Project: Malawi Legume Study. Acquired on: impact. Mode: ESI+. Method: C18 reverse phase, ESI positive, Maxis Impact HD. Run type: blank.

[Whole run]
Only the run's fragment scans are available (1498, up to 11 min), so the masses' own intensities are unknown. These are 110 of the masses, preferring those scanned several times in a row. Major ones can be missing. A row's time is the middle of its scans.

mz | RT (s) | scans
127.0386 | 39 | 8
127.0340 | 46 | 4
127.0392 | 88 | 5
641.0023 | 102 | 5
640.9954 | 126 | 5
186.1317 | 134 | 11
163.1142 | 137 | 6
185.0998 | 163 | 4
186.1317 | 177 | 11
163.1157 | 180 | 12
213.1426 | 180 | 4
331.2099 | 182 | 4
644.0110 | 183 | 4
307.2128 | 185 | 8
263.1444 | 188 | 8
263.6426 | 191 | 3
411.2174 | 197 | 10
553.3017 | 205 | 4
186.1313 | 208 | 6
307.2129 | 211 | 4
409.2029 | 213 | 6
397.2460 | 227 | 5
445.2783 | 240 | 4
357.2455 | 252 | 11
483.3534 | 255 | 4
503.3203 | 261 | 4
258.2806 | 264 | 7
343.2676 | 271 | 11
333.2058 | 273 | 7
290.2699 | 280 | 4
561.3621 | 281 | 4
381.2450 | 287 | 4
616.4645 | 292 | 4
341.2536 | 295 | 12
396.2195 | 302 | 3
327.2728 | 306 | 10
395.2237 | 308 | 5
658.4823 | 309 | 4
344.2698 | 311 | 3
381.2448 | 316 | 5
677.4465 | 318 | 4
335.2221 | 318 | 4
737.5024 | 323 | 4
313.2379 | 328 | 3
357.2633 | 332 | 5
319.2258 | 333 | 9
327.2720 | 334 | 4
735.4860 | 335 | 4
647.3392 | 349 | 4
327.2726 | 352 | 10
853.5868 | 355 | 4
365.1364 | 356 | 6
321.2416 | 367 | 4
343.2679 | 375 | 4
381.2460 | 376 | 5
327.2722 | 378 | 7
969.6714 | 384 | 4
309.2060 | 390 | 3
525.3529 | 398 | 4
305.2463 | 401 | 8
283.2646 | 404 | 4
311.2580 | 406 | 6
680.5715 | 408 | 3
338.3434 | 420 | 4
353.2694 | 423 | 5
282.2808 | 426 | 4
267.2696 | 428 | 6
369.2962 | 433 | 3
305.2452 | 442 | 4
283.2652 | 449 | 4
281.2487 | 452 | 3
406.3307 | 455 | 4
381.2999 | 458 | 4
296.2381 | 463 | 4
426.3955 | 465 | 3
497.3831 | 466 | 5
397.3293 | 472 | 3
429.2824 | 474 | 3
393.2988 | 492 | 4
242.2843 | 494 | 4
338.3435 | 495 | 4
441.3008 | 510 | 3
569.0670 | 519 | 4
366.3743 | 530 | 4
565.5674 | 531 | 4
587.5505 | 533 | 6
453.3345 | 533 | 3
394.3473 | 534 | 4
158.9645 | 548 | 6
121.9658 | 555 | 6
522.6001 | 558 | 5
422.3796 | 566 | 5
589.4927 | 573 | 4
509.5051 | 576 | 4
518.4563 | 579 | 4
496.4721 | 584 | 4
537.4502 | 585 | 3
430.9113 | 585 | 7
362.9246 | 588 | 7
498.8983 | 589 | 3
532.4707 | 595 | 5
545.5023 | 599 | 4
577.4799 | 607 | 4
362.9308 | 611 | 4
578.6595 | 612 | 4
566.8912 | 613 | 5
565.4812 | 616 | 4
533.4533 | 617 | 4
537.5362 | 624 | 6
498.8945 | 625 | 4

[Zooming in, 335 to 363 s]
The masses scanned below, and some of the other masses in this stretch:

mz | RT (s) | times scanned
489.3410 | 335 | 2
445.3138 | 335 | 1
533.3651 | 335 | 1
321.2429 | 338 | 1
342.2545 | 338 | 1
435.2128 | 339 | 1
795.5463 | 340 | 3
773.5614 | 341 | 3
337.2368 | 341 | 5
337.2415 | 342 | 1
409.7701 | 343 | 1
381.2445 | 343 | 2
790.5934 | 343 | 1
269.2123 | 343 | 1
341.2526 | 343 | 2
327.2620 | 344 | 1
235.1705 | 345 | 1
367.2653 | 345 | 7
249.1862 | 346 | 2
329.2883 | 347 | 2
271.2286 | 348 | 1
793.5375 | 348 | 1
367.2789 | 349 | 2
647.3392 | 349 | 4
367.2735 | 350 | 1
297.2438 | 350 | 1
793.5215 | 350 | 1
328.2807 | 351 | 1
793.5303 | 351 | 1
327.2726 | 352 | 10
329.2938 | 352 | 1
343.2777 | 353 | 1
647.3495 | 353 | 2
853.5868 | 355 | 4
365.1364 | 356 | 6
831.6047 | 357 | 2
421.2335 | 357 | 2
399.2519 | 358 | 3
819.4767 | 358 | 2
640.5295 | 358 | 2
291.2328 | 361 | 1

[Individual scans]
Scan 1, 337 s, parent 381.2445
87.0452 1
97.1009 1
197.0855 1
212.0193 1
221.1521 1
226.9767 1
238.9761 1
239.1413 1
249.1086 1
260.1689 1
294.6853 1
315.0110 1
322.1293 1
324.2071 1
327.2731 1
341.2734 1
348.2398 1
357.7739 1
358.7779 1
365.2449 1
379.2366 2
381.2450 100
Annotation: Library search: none. No confident formula. Low-mass fragments fit 97.1009 C7H13+, 87.0452 C4H7O2+.

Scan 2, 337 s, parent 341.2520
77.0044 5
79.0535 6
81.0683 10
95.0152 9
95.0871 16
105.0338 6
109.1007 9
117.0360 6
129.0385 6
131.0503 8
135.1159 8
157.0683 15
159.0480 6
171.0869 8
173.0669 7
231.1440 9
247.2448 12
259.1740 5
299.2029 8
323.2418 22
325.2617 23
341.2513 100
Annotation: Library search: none. No confident formula. Losses from the precursor: H2O to 323.2418. Low-mass fragments fit 171.0869 C6H11N4O2+.

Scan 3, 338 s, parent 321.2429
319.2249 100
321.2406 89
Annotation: Tentative composition C20H33O3+.

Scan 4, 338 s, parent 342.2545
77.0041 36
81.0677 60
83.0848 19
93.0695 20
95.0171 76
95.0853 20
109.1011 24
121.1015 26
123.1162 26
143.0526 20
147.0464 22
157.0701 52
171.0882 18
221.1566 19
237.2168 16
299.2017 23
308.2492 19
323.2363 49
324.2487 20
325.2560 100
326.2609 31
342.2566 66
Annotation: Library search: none. No confident formula. Low-mass fragments fit 121.1015 C9H13+, 109.1011 C8H13+, 95.0853 C7H11+, 83.0848 C6H11+.

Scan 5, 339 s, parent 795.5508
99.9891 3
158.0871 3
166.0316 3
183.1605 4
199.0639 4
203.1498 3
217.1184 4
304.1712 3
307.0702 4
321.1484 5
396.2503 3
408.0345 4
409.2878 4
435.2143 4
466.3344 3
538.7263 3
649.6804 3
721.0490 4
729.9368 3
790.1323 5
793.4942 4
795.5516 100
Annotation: Tentative composition C39H80NaO14+. This ion alone may not settle the call.

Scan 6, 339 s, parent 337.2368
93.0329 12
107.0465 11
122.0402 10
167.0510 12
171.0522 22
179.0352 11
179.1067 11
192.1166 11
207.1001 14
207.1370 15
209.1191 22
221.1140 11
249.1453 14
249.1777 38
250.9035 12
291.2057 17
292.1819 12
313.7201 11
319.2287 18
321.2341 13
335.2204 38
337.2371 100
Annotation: The ion is C20H33O4+.

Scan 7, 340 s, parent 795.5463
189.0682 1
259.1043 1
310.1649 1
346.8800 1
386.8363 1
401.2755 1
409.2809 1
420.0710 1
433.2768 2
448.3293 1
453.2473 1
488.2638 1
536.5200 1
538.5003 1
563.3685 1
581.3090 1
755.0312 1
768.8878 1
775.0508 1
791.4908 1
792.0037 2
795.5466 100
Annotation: The ion is C39H80NaO14+. This ion alone may not settle the call.

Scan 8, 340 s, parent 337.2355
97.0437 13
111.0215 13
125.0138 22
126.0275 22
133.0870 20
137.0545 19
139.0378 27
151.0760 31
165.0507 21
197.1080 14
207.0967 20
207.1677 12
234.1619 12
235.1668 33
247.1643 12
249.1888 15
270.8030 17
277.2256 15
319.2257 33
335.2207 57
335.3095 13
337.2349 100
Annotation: The ion is C20H33O4+. This scan alone may not settle the call.

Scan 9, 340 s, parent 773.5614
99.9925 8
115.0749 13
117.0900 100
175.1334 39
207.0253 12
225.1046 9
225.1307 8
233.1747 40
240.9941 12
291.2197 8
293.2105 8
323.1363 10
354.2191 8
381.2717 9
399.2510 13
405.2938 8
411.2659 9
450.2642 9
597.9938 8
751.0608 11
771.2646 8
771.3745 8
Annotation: Tentative composition C39H81O14+. (p = 0.58).
Fragment ions:
  411.2659 = C30H35O+
  399.2510 = C25H35O4+
  323.1363 = C13H23O9+
  293.2105 = C18H29O3+
  233.1747 = C12H25O4+
  175.1334 = C9H19O3+
  117.0900 = C6H13O2+
  115.0749 = C6H11O2+
Ranked candidates for C39H80O14 [M+H]+:
  CC(O)COC(C)COC(C)COC(C)COC(C)COC(C)COC(C)COC(C)COC(C)COC(C)COC(C)COC(C)COC(C)CO: 0.38
  something else: 0.62

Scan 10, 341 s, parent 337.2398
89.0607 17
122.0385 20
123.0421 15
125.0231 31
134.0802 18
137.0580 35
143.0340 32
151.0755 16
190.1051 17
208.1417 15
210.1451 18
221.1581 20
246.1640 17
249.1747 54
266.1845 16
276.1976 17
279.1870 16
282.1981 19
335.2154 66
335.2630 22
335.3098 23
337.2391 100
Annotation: Tentative composition C20H33O4+. This scan alone may not settle the call.

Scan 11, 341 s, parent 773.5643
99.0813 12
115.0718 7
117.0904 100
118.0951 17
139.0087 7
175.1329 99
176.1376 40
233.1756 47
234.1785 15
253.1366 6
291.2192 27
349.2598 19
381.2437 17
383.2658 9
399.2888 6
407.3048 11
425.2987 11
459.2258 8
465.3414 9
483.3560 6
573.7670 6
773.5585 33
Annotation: [M+H]+ of C39H80O14; best candidate, uncertain: CC(O)COC(C)COC(C)COC(C)COC(C)COC(C)COC(C)COC(C)COC(C)COC(C)COC(C)COC(C)COC(C)CO. (p = 0.65). Likely class: Organooxygen compounds.
Fragment ions:
  773.5585 = C39H81O14+ precursor
  483.3560 = C24H51O9+
  465.3414 = C24H49O8+
  399.2888 = C26H39O3+
  383.2658 = C18H39O8+
  381.2437 = C25H33O3+
  349.2598 = C18H37O6+
  233.1756 = C12H25O4+
  175.1329 = C9H19O3+
  117.0904 = C6H13O2+
  99.0813 = C6H11O+
Ranked candidates for C39H80O14 [M+H]+:
  CC(O)COC(C)COC(C)COC(C)COC(C)COC(C)COC(C)COC(C)COC(C)COC(C)COC(C)COC(C)COC(C)CO: 0.65
  something else: 0.35

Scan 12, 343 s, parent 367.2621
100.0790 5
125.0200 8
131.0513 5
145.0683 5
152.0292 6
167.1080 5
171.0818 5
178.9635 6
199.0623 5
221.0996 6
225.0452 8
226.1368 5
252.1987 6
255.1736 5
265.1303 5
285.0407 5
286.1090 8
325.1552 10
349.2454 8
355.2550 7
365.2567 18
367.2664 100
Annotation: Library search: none. No confident formula. Low-mass fragments fit 167.1080 C10H15O2+.

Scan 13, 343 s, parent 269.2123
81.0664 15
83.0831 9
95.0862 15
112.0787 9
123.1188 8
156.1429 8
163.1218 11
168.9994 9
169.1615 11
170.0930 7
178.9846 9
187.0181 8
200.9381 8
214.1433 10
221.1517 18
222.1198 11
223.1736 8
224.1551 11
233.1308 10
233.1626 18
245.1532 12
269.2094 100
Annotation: Tentative composition C16H29O3+.

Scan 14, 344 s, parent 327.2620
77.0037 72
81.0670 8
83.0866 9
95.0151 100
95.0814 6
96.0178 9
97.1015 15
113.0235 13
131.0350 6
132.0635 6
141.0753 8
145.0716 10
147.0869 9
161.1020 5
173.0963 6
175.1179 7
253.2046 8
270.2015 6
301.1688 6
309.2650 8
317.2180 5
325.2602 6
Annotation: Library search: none. No confident formula. Low-mass fragments fit 113.0235 C5H5O3+, 97.1015 C7H13+, 83.0866 C6H11+.

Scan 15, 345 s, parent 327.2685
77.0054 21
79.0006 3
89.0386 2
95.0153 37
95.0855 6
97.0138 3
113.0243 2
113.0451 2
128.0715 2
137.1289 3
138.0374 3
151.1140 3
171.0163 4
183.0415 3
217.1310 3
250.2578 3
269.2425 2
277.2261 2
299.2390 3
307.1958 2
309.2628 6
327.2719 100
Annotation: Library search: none. No confident formula. Low-mass fragments fit 113.0243 C5H5O3+, 95.0855 C7H11+, 89.0386 C7H5+.

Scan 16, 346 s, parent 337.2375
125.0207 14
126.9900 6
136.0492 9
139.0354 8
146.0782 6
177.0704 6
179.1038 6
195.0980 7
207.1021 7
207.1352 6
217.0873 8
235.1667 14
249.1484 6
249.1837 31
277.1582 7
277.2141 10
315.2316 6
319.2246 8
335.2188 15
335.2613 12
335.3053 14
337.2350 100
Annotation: Tentative composition C20H33O4+.

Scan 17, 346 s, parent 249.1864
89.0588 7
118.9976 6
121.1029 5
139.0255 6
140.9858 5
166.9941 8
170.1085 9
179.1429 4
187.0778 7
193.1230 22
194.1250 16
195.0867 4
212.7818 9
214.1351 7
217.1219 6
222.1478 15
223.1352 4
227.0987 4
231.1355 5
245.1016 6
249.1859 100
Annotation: Tentative composition C16H25O2+. This scan alone may not settle the call.

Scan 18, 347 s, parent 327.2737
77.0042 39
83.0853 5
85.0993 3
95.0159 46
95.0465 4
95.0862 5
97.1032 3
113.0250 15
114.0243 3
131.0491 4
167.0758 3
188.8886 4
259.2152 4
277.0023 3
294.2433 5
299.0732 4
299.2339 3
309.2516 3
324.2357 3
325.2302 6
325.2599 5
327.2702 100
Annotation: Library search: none. No confident formula. Low-mass fragments fit 95.0862 C7H11+, 83.0853 C6H11+.

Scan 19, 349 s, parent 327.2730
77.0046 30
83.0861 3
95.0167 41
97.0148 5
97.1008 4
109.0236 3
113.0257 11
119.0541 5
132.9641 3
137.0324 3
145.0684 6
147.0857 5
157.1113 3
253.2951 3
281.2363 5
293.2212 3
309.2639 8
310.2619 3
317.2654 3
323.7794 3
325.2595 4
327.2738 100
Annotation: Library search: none. No confident formula. Losses from the precursor: H2O to 309.2639. Low-mass fragments fit 97.1008 C7H13+, 83.0861 C6H11+.

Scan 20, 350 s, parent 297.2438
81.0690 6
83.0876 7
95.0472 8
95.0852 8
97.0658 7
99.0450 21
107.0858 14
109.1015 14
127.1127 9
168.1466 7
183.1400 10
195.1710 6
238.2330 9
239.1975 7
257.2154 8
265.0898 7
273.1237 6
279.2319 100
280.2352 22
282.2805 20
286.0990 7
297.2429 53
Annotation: The ion is C18H33O3+. (p = 0.91).
Fragment ions:
  297.2429 = C18H33O3+ precursor
  279.2319 = C18H31O2+ (H2O lost)
  127.1127 = C8H15O+
  109.1015 = C8H13+
  107.0858 = C8H11+
  99.0450 = C5H7O2+
  97.0658 = C6H9O+
  95.0852 = C7H11+
  81.0690 = C6H9+

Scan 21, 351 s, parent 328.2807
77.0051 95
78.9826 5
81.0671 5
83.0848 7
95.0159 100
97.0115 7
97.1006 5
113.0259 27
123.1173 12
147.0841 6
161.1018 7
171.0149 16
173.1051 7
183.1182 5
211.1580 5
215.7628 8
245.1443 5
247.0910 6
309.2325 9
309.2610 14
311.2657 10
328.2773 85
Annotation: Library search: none. No confident formula. Low-mass fragments fit 123.1173 C9H15+, 83.0848 C6H11+.

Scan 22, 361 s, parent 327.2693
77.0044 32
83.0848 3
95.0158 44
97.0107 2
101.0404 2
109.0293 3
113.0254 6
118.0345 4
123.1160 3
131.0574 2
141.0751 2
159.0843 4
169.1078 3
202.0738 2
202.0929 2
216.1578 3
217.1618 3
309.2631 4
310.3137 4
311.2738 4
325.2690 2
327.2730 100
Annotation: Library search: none. No confident formula. Low-mass fragments fit 109.0293 C6H5O2+, 83.0848 C6H11+.

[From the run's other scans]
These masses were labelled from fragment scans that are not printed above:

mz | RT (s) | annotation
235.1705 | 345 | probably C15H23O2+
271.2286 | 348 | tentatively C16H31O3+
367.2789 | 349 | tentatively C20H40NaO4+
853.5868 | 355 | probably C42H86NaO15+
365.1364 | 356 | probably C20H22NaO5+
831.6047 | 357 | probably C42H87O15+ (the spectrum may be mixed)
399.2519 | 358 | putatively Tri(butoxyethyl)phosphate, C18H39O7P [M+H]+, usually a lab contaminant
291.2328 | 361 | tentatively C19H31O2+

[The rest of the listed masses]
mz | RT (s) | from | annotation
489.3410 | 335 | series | probably a PEG-type polymer or detergent, one of a series with steps of C2H4O
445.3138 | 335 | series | probably a PEG-type polymer or detergent, one of a series with steps of C2H4O
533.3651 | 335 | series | probably a PEG-type polymer or detergent, one of a series with steps of C2H4O
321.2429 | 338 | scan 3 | tentatively C20H33O3+
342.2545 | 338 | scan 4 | unlabelled
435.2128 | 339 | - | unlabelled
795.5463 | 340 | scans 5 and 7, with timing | probably [M+Na]+ of the molecule that gives 773.5614 (C39H80O14), usually a lab contaminant
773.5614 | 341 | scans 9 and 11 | tentatively CC(O)COC(C)COC(C)COC(C)COC(C)COC(C)COC(C)COC(C)COC(C)COC(C)COC(C)COC(C)COC(C)CO, C39H80O14 [M+H]+, usually a lab contaminant
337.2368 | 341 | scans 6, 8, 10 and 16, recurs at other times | probably C20H33O4+ (perhaps background, or a peak's tail)
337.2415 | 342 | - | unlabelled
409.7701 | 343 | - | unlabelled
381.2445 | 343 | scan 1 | unlabelled
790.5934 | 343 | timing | probably [M+NH4]+ of the molecule that gives 773.5614 (C39H80O14), usually a lab contaminant
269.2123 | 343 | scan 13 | tentatively C16H29O3+, in a PEG-type series, so probably a contaminant
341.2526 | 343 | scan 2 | unlabelled
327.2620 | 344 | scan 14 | unlabelled
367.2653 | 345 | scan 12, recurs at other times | unlabelled (perhaps background, or a peak's tail)
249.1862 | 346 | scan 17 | tentatively C16H25O2+
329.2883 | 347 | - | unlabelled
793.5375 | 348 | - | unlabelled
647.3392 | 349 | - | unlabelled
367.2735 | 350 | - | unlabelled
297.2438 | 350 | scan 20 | C18H33O3+
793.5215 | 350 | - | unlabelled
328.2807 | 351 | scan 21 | unlabelled
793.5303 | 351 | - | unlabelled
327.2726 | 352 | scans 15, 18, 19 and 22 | unlabelled
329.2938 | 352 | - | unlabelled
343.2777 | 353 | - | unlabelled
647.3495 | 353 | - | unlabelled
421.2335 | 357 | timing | probably [M+Na]+ of the molecule that gives 399.2519 (putatively Tri(butoxyethyl)phosphate), usually a lab contaminant
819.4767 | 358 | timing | probably [2M+Na]+ of the molecule that gives 399.2519 (putatively Tri(butoxyethyl)phosphate), usually a lab contaminant
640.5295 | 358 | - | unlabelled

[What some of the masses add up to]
- At 341 s, 3 masses probably come from one molecule, tentatively CC(O)COC(C)COC(C)COC(C)COC(C)COC(C)COC(C)COC(C)COC(C)COC(C)COC(C)COC(C)COC(C)CO (C39H80O14), usually a lab contaminant: 773.5614 [M+H]+, 795.5463 [M+Na]+ and 790.5934 [M+NH4]+.
- At 358 s, 3 masses probably come from one molecule, putatively Tri(butoxyethyl)phosphate (C18H39O7P), usually a lab contaminant: 399.2519 [M+H]+, 421.2335 [M+Na]+ and 819.4767 [2M+Na]+.